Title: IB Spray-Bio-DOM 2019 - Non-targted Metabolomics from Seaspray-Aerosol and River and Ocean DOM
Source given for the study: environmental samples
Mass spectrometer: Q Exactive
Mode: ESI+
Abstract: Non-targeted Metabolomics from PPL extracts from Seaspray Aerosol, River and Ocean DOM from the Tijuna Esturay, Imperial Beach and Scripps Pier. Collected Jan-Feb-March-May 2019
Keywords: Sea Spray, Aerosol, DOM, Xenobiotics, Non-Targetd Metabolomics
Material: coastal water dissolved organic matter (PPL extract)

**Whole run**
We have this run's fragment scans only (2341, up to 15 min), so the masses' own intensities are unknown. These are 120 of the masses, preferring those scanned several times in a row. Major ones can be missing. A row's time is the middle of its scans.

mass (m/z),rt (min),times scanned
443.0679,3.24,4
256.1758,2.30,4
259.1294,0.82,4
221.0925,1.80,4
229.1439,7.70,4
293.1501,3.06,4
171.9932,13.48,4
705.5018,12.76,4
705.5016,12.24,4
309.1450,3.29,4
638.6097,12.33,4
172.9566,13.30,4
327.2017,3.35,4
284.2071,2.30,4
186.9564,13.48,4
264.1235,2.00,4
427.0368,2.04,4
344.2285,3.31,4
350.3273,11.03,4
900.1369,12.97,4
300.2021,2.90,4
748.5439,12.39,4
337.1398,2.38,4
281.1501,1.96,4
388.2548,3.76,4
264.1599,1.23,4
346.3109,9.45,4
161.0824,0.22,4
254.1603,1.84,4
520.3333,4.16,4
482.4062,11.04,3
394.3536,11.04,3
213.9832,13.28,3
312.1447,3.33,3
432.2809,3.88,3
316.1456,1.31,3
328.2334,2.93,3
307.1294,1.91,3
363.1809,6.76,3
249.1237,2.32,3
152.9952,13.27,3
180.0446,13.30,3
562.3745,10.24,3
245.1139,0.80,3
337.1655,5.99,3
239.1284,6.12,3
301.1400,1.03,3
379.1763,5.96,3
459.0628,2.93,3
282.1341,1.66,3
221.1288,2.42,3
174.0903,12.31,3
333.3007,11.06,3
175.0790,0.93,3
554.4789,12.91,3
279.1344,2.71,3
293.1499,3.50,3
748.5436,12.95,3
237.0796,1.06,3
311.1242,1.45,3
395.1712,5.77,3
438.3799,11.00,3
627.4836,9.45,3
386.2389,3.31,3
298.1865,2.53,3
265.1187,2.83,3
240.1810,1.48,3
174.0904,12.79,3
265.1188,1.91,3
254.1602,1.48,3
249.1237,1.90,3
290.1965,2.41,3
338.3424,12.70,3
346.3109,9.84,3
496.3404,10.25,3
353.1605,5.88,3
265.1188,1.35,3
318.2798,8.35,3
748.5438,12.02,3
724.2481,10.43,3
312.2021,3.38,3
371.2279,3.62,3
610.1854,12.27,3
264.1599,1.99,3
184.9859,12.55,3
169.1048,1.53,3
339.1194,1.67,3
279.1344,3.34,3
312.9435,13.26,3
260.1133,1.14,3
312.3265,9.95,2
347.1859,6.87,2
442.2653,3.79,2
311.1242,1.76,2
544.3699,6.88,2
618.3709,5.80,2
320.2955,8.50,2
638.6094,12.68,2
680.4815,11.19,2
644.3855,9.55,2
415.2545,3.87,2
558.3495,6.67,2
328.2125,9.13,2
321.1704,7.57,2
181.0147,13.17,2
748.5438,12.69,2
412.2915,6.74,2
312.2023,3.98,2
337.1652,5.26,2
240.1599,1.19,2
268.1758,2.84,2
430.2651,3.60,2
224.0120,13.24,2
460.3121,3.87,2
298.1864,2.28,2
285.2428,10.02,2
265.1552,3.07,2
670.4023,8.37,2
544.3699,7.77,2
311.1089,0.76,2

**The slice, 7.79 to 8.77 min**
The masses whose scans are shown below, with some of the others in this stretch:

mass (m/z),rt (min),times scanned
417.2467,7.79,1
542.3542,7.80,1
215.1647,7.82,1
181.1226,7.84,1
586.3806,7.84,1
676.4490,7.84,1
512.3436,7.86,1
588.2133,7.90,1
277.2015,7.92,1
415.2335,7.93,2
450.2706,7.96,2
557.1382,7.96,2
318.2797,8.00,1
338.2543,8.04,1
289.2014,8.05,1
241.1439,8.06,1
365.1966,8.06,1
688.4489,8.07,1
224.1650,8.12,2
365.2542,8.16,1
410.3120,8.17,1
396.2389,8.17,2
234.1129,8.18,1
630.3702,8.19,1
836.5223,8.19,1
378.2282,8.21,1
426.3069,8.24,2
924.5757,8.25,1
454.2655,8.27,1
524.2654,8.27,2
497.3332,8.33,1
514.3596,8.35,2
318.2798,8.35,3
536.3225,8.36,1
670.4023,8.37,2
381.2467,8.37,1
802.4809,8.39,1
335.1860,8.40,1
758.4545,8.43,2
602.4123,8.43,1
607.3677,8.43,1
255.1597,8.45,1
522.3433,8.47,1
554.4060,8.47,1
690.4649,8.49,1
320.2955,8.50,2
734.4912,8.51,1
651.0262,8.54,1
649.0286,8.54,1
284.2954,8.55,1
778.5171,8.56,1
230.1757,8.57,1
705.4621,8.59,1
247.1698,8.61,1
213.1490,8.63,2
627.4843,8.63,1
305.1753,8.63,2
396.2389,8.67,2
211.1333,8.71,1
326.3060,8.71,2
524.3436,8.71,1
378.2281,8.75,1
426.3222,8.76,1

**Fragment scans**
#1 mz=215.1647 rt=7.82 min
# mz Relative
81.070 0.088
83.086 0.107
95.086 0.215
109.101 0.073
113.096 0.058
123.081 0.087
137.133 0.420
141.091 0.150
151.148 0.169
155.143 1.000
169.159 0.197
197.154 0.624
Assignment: Ion C12H23O3+, likely [M+H]+ of C12H22O3; structure open.
Fragment ions: 81.070: C6H9+; 83.086: C6H11+; 95.086: C7H11+; 109.101: C8H13+; 113.096: C7H13O+; 137.133: C10H17+ loss of C2H6O3; 141.091: C8H13O2+ loss of C4H10O; 151.148: C11H19+ loss of CH2O2 + H2O; 155.143: C10H19O+ loss of C2H4O2; 169.159: C11H21O+ loss of CH2O2; 197.154: C12H21O2+ loss of H2O

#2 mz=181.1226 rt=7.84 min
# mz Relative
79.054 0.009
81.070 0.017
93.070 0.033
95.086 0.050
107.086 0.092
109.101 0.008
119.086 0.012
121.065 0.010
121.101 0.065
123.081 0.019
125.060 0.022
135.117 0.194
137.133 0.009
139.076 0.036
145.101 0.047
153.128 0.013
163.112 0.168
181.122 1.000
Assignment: Dihydroactinidiolide, C11H16O2, [M+H]+, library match (level 2). SMILES CC1(C)CCCC2(C)OC(=O)C=C12. Belongs to Organoheterocyclic compounds / Benzofurans.
Fragment ions: 79.054: C6H7+; 81.070: C6H9+; 93.070: C7H9+ loss of C4H8O2; 95.086: C7H11+ loss of C4H6O2; 107.086: C8H11+ loss of C3H6O2; 109.101: C8H13+ loss of C3H4O2; 119.086: C9H11+ loss of C2H6O2; 121.065: C8H9O+ loss of C3H8O; 121.101: C9H13+ loss of C2H4O2; 123.081: C8H11O+ loss of C3H6O; 125.060: C7H9O2+ loss of C4H8; 135.117: C10H15+ loss of CH2O2; 137.133: C10H17+ loss of CO2; 139.076: C8H11O2+ loss of C3H6; 145.101: C11H13+ loss of 2 H2O; 153.128: C10H17O+ loss of CO; 163.112: C11H15O+ loss of H2O; 181.122: C11H17O2+ (precursor)

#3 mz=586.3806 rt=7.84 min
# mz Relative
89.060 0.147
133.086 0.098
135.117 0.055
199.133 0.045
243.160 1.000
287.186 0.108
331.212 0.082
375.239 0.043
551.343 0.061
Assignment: Ion C27H56NO12+, likely [M+NH4]+ of C27H52O12; structure open.
Possible structures for C27H52O12 [M+NH4]+ (probability): O=C(CCCCCCCCCC(=O)OCCOCCOCCOCCO)OCCOCCOCCOCCO (in silico), p=0.15; none of these, p=0.85
Fragment ions: 89.060: C4H9O2+; 133.086: C6H13O3+; 135.117: C10H15+; 199.133: C11H19O3+; 243.160: C13H23O4+; 287.186: C15H27O5+; 551.343: C27H51O11+ loss of H2O + NH3

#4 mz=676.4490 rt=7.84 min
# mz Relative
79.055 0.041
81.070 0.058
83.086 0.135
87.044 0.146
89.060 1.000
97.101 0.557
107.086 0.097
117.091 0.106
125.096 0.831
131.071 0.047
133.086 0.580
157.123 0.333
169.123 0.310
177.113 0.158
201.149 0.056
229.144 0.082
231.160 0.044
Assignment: Ion C31H66NO14+, likely [M+NH4]+ of C31H62O14; structure open. Likely class: Fatty Acyls.
Possible structures for C31H62O14 [M+NH4]+ (probability): COC(=O)CCCCCCCOCCOCCOCCOCCOCCOCCOCCOCCOCCOCCOCCO (in silico), p=0.13; none of these, p=0.87
Fragment ions: 79.055: C6H7+; 81.070: C6H9+; 83.086: C6H11+; 87.044: C4H7O2+; 89.060: C4H9O2+; 97.101: C7H13+; 107.086: C8H11+; 117.091: C6H13O2+; 125.096: C8H13O+; 131.071: C6H11O3+; 133.086: C6H13O3+; 157.123: C9H17O2+; 169.123: C10H17O2+; 177.113: C8H17O4+; 201.149: C11H21O3+; 229.144: C12H21O4+; 231.160: C12H23O4+

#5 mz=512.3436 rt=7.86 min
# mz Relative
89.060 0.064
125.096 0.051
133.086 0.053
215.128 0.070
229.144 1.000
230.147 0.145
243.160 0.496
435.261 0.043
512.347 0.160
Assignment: Ion C24H50NO10+, likely [M+NH4]+ of C24H46O10; structure open.
Fragment ions: 89.060: C4H9O2+; 125.096: C8H13O+; 133.086: C6H13O3+; 215.128: C11H19O4+; 229.144: C12H21O4+; 243.160: C13H23O4+; 512.347: C24H50NO10+ (precursor)

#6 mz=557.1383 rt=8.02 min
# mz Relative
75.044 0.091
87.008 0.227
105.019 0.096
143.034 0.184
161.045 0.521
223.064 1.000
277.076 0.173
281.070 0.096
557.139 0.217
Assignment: Low-mass fragments fit 161.045 C6H9O5+, 143.034 C6H7O4+, 105.019 C3H5O4+, 87.008 C3H3O3+, 75.044 C3H7O2+. Tentative formulas, best first: C19H30N2O15P+, score 0.13.

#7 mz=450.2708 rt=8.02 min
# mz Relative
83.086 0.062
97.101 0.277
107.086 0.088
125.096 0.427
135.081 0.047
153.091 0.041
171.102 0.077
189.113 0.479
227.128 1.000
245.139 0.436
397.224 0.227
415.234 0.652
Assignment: Best ion formula, uncertain: C21H40NO9+.
Fragment ions: 83.086: C6H11+; 97.101: C7H13+; 107.086: C8H11+; 125.096: C8H13O+; 135.081: C9H11O+; 153.091: C9H13O2+; 171.102: C9H15O3+; 189.113: C9H17O4+; 227.128: C12H19O4+; 245.139: C12H21O5+; 397.224: C21H33O7+ loss of 2 H2O + NH3; 415.234: C21H35O8+ loss of H2O + NH3

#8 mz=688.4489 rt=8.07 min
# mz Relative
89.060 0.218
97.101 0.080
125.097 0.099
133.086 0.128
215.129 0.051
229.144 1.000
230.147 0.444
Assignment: Ion C32H66NO14+, likely [M+NH4]+ of C32H62O14; structure open.
Fragment ions: 89.060: C4H9O2+; 97.101: C7H13+; 125.097: C8H13O+; 133.086: C6H13O3+; 215.129: C11H19O4+; 229.144: C12H21O4+

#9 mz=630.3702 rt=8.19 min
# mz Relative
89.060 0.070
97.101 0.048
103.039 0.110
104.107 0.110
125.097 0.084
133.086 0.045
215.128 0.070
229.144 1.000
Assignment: Tentative formulas, best first: C28H56NO14+, score 0.69. If C28H56NO14+: fragments: 229.144 C12H21O4+, 215.128 C11H19O4+, 133.086 C6H13O3+, 125.097 C8H13O+, 103.039 C4H7O3+, 97.101 C7H13+, 89.060 C4H9O2+.

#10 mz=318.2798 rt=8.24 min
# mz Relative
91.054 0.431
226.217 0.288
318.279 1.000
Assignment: Ion C21H36NO+, likely [M]+ of C21H36NO; structure open.
Possible structures for C21H36NO [M]+ (probability): CCCCCCC(=O)CCCCC[N+](C)(C)Cc1ccccc1 (in silico), p=0.18; none of these, p=0.82
Fragment ions: 91.054: C7H7+; 226.217: C14H28NO+ loss of C7H8; 318.279: C21H36NO+ (precursor)

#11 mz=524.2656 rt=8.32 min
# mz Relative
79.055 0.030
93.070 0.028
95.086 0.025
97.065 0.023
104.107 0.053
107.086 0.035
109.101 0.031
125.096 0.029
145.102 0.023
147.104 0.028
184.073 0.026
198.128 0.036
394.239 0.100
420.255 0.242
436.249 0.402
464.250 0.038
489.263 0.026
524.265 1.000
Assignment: Tentative formulas, best first: C30H38NO7+, score 0.79. If C30H38NO7+: assigned product ions: 436.249 C27H34NO4+, 420.255 C27H34NO3+, 394.239 C25H32NO3+, 198.128 C14H16N+, 145.102 C11H13+, 125.096 C8H13O+, 109.101 C8H13+, 107.086 C8H11+, 104.107 C5H14NO+, 97.065 C6H9O+, 95.086 C7H11+, 93.070 C7H9+, 79.055 C6H7+.

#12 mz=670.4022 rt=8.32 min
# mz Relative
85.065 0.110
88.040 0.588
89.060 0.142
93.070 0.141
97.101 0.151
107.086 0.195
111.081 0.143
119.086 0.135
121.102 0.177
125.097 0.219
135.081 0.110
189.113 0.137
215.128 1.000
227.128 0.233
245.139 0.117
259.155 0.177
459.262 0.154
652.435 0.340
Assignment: Composition C31H60NO14+; not identified further. This scan alone may not settle the call.
Fragment ions: 85.065: C5H9O+; 89.060: C4H9O2+; 93.070: C7H9+; 97.101: C7H13+; 107.086: C8H11+; 111.081: C7H11O+; 119.086: C9H11+; 121.102: C9H13+; 125.097: C8H13O+; 135.081: C9H11O+; 189.113: C9H17O4+; 215.128: C11H19O4+; 227.128: C12H19O4+; 245.139: C12H21O5+; 259.155: C13H23O5+

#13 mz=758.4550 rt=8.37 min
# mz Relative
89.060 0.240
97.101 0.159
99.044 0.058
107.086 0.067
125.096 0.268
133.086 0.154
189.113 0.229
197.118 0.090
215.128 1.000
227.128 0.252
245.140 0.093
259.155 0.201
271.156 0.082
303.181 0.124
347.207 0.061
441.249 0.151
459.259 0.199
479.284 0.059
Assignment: Ion C35H68NO16+, likely [M+NH4]+ of C35H64O16; structure open.
Fragment ions: 89.060: C4H9O2+; 97.101: C7H13+; 99.044: C5H7O2+; 107.086: C8H11+; 125.096: C8H13O+; 133.086: C6H13O3+; 189.113: C9H17O4+; 197.118: C11H17O3+; 215.128: C11H19O4+; 227.128: C12H19O4+; 245.140: C12H21O5+; 259.155: C13H23O5+; 303.181: C15H27O6+; 347.207: C17H31O7+; 479.284: C23H43O10+

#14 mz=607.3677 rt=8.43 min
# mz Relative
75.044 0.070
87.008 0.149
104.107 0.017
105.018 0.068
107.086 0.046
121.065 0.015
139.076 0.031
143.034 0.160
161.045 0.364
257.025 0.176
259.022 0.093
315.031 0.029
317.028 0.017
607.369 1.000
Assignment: Ion C28H56NaO12+, likely [M+Na]+ of C28H56O12; structure open. Likely class: Fatty Acyls. Another ion of the same compound would help confirm this.
Fragment ions: 75.044: C3H7O2+; 87.008: C3H3O3+; 105.018: C3H5O4+; 107.086: C8H11+; 121.065: C8H9O+; 139.076: C8H11O2+; 143.034: C6H7O4+; 161.045: C6H9O5+; 607.369: C28H56NaO12+ (precursor)

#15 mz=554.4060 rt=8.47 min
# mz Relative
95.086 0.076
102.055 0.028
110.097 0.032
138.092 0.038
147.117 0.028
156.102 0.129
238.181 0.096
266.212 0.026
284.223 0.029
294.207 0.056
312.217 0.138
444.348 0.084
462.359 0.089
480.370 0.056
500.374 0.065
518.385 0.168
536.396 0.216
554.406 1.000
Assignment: Composition C31H56NO7+; not identified further.
Fragment ions: 95.086: C7H11+; 102.055: C4H8NO2+; 110.097: C7H12N+; 138.092: C8H12NO+; 147.117: C11H15+; 156.102: C8H14NO2+; 238.181: C14H24NO2+; 266.212: C16H28NO2+; 284.223: C16H30NO3+; 294.207: C17H28NO3+; 312.217: C17H30NO4+; 444.348: C28H46NO3+; 462.359: C28H48NO4+ loss of C3H8O3; 480.370: C28H50NO5+ loss of C3H6O2; 500.374: C31H50NO4+ loss of 3 H2O; 518.385: C31H52NO5+ loss of 2 H2O; 536.396: C31H54NO6+ loss of H2O; 554.406: C31H56NO7+ (precursor)

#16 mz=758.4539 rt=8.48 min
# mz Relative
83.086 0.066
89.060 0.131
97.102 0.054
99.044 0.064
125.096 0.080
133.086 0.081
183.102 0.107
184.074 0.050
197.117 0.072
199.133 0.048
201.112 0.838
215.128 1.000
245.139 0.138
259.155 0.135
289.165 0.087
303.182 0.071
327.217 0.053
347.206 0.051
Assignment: Ion C35H68NO16+, likely [M+NH4]+ of C35H64O16; structure open.
Possible structures for C35H64O16 [M+NH4]+ (probability): O=C(O)CCCCCCCC(=O)OCCOCCOCCOCCOCCOCCOCCOCCOCCOC(=O)CCCCCCC(=O)O (in silico), p=0.15; none of these, p=0.85
Fragment ions: 83.086: C6H11+; 89.060: C4H9O2+; 97.102: C7H13+; 99.044: C5H7O2+; 125.096: C8H13O+; 133.086: C6H13O3+; 183.102: C10H15O3+; 197.117: C11H17O3+; 199.133: C11H19O3+; 201.112: C10H17O4+; 215.128: C11H19O4+; 245.139: C12H21O5+; 259.155: C13H23O5+; 289.165: C14H25O6+; 327.217: C18H31O5+; 347.206: C17H31O7+

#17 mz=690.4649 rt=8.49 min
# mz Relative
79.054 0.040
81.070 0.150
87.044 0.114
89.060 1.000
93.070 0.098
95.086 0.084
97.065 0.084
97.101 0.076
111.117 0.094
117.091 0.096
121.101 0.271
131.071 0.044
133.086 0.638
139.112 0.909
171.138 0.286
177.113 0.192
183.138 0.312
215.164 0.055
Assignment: Ion C32H68NO14+, likely [M+NH4]+ of C32H64O14; structure open. Likely class: Fatty Acyls.
Fragment ions: 79.054: C6H7+; 81.070: C6H9+; 87.044: C4H7O2+; 89.060: C4H9O2+; 93.070: C7H9+; 95.086: C7H11+; 97.065: C6H9O+; 97.101: C7H13+; 111.117: C8H15+; 117.091: C6H13O2+; 121.101: C9H13+; 131.071: C6H11O3+; 133.086: C6H13O3+; 139.112: C9H15O+; 171.138: C10H19O2+; 177.113: C8H17O4+; 183.138: C11H19O2+; 215.164: C12H23O3+

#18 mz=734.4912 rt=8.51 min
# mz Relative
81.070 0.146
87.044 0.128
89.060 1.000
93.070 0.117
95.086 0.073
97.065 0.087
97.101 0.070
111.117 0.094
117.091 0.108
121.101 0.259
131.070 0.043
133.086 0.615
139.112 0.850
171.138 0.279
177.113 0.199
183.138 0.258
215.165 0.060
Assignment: Ion C34H72NO15+, likely [M+NH4]+ of C34H68O15; structure open. Likely class: Fatty Acyls.
Fragment ions: 81.070: C6H9+; 87.044: C4H7O2+; 89.060: C4H9O2+; 93.070: C7H9+; 95.086: C7H11+; 97.065: C6H9O+; 97.101: C7H13+; 111.117: C8H15+; 117.091: C6H13O2+; 121.101: C9H13+; 131.070: C6H11O3+; 133.086: C6H13O3+; 139.112: C9H15O+; 171.138: C10H19O2+; 177.113: C8H17O4+; 183.138: C11H19O2+; 215.165: C12H23O3+

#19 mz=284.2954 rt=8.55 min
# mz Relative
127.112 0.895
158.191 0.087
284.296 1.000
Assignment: Composition C18H38NO+; not identified further.
Fragment ions: 127.112: C8H15O+; 158.191: C10H24N+; 284.296: C18H38NO+ (precursor)

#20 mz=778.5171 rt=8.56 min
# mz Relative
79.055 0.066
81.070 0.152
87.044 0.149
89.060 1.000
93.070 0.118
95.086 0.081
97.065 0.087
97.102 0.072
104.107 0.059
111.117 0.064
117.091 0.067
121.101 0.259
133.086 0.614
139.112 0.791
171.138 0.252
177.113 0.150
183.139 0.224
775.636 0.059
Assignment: Ion C36H76NO16+, likely [M+NH4]+ of C36H72O16; structure open.
Fragment ions: 79.055: C6H7+; 81.070: C6H9+; 87.044: C4H7O2+; 89.060: C4H9O2+; 93.070: C7H9+; 95.086: C7H11+; 97.065: C6H9O+; 97.102: C7H13+; 111.117: C8H15+; 117.091: C6H13O2+; 121.101: C9H13+; 133.086: C6H13O3+; 139.112: C9H15O+; 171.138: C10H19O2+; 177.113: C8H17O4+; 183.139: C11H19O2+

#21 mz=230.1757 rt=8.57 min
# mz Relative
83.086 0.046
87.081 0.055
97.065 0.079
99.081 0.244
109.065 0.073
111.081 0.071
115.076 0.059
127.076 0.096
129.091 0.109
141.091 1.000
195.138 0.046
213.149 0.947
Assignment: Ion C12H24NO3+, likely [M+NH4]+ of C12H20O3; structure open.
Fragment ions: 83.086: C6H11+; 87.081: C5H11O+; 97.065: C6H9O+; 99.081: C6H11O+; 109.065: C7H9O+; 111.081: C7H11O+; 115.076: C6H11O2+; 127.076: C7H11O2+; 129.091: C7H13O2+; 141.091: C8H13O2+ loss of C4H11NO; 195.138: C12H19O2+ loss of H2O + NH3; 213.149: C12H21O3+ loss of NH3

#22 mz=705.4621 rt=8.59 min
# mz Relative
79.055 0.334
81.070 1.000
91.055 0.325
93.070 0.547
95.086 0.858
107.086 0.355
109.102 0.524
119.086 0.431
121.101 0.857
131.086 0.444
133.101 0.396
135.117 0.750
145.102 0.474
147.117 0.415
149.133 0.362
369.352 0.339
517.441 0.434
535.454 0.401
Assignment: Low-mass fragments fit 149.133 C11H17+, 147.117 C11H15+, 145.102 C11H13+, 135.117 C10H15+, 133.101 C10H13+, 131.086 C10H11+, 121.101 C9H13+, 119.086 C9H11+, 109.102 C8H13+, 107.086 C8H11+, 95.086 C7H11+, 93.070 C7H9+, 91.055 C7H7+, 81.070 C6H9+, 79.055 C6H7+. Often a marker: 91.055 (benzyl or tropylium); isomers are possible. Tentative formulas, best first: C39H66N2O7P+, score 0.12.

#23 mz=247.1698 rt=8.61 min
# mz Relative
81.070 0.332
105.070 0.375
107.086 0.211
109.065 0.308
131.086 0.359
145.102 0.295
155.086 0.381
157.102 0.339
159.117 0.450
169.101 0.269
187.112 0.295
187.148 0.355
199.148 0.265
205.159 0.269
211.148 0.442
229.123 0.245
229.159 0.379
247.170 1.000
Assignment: Composition C16H23O2+; not identified further.
Fragment ions: 81.070: C6H9+; 105.070: C8H9+; 107.086: C8H11+; 109.065: C7H9O+; 131.086: C10H11+; 145.102: C11H13+; 157.102: C12H13+ loss of C4H10O2; 159.117: C12H15+ loss of C4H8O2; 169.101: C13H13+; 187.112: C13H15O+ loss of C3H8O; 187.148: C14H19+ loss of C2H4O2; 199.148: C15H19+ loss of CH4O2; 205.159: C14H21O+ loss of C2H2O; 211.148: C16H19+ loss of 2 H2O; 229.159: C16H21O+ loss of H2O; 247.170: C16H23O2+ (precursor)

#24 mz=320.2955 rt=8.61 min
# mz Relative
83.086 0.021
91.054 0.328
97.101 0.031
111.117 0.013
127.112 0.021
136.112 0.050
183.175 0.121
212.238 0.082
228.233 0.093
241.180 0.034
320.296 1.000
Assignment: Composition C21H38NO+; not identified further. Likely class: Benzene and substituted derivatives.
Fragment ions: 83.086: C6H11+; 91.054: C7H7+; 97.101: C7H13+; 111.117: C8H15+; 127.112: C8H15O+; 136.112: C9H14N+; 183.175: C12H23O+; 212.238: C14H30N+; 228.233: C14H30NO+ loss of C7H8; 320.296: C21H38NO+ (precursor)

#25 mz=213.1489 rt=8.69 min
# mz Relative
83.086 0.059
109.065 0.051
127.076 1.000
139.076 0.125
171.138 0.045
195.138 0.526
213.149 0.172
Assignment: Appears at about the same time as scan 21, and the two masses fit one molecule, C12H20O3, as [M+NH4]+ there and [M+H]+ here. So this ion is probably C12H21O3+.
Fragment ions: 83.086: C6H11+; 109.065: C7H9O+; 127.076: C7H11O2+ loss of C5H10O; 139.076: C8H11O2+ loss of C4H10O; 171.138: C10H19O2+ loss of C2H2O; 195.138: C12H19O2+ loss of H2O; 213.149: C12H21O3+ (precursor)

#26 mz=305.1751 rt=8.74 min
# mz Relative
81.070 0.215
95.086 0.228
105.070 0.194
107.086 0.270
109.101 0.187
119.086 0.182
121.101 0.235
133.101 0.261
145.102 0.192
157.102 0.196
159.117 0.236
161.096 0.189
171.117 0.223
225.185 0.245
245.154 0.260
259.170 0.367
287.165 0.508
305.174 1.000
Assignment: Composition C18H25O4+; not identified further.
Possible structures for C18H24O4 [M+H]+ (probability): C=C1CCC(C2CC(=O)OC2=O)C(=O)CCC2C1CC2(C)C, p=0.44; none of these, p=0.56
Fragment ions: 81.070: C6H9+; 95.086: C7H11+; 105.070: C8H9+; 107.086: C8H11+; 109.101: C8H13+; 119.086: C9H11+; 121.101: C9H13+; 133.101: C10H13+; 145.102: C11H13+; 157.102: C12H13+; 159.117: C12H15+; 161.096: C11H13O+; 171.117: C13H15+; 245.154: C16H21O2+ loss of C2H4O2; 259.170: C17H23O2+ loss of CH2O2; 287.165: C18H23O3+ loss of H2O; 305.174: C18H25O4+ (precursor)

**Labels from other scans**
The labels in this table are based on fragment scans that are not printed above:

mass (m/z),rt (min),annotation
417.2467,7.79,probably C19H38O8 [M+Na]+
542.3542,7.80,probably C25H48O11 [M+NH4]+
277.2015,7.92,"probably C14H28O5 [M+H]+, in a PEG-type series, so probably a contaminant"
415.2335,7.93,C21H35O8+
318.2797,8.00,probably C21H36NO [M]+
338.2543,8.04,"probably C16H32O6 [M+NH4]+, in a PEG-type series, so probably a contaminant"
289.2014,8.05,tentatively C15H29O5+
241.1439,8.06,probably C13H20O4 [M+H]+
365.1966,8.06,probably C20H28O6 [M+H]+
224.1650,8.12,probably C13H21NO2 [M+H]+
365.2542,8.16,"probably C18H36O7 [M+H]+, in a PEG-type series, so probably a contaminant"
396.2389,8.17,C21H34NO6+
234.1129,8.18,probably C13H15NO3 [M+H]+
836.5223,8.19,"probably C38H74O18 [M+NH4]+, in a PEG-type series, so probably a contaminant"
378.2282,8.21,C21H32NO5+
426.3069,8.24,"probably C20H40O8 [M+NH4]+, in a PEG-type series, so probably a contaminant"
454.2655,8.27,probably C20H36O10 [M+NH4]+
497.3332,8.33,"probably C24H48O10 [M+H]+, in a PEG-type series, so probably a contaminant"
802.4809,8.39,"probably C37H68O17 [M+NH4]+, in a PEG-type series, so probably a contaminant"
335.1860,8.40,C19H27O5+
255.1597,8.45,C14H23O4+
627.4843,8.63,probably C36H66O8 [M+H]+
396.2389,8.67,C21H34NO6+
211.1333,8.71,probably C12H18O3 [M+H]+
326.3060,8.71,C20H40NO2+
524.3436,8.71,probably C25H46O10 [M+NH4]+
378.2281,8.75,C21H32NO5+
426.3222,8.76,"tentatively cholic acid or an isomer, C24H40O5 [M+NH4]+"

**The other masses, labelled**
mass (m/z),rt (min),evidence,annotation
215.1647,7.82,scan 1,probably C12H22O3 [M+H]+
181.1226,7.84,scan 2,"putatively Dihydroactinidiolide, C11H16O2 [M+H]+"
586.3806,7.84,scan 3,probably C27H52O12 [M+NH4]+
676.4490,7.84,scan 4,"probably C31H62O14 [M+NH4]+, in a PEG-type series, so probably a contaminant"
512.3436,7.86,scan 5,probably C24H46O10 [M+NH4]+
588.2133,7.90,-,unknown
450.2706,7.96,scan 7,tentatively C21H40NO9+
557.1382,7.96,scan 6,unknown
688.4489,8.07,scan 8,probably C32H62O14 [M+NH4]+
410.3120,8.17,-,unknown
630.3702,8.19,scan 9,unknown
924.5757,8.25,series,"probably an ethoxylated polymer, one of a series 44.026 Da apart in neutral mass"
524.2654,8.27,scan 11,unknown
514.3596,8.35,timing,"probably [M+NH4]+ of the molecule that gives 497.3332 (C24H48O10), in a PEG-type series, so probably a contaminant"
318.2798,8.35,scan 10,probably C21H36NO [M]+
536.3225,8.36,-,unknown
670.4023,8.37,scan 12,"probably C31H60NO14+, in a PEG-type series, so probably a contaminant"
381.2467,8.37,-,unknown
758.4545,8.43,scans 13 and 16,"probably C35H64O16 [M+NH4]+, in a PEG-type series, so probably a contaminant"
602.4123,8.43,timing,probably [M+NH4]+ of the molecule that gives 607.3677 (C28H56O12)
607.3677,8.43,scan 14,probably C28H56O12 [M+Na]+
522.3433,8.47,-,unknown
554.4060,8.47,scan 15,C31H56NO7+
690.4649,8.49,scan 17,"probably C32H64O14 [M+NH4]+, in a PEG-type series, so probably a contaminant"
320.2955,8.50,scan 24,C21H38NO+
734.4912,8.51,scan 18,"probably C34H68O15 [M+NH4]+, in a PEG-type series, so probably a contaminant"
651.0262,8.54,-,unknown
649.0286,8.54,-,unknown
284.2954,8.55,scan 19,C18H38NO+
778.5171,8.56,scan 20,"probably C36H72O16 [M+NH4]+, in a PEG-type series, so probably a contaminant"
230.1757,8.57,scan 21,probably C12H20O3 [M+NH4]+
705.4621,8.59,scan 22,unknown
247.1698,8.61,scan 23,C16H23O2+
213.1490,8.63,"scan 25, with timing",probably [M+H]+ of the molecule that gives 230.1757 (C12H20O3)
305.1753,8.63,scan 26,C18H25O4+

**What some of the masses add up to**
- At 8.33 min, 2 masses probably come from one molecule, C24H48O10, in a PEG-type series, so probably a contaminant: 497.3332 [M+H]+ and 514.3596 [M+NH4]+.
- At 8.43 min, 2 masses probably come from one molecule, C28H56O12: 607.3677 [M+Na]+ and 602.4123 [M+NH4]+.
- At 8.57 min, 2 masses probably come from one molecule, C12H20O3: 230.1757 [M+NH4]+ and 213.1490 [M+H]+.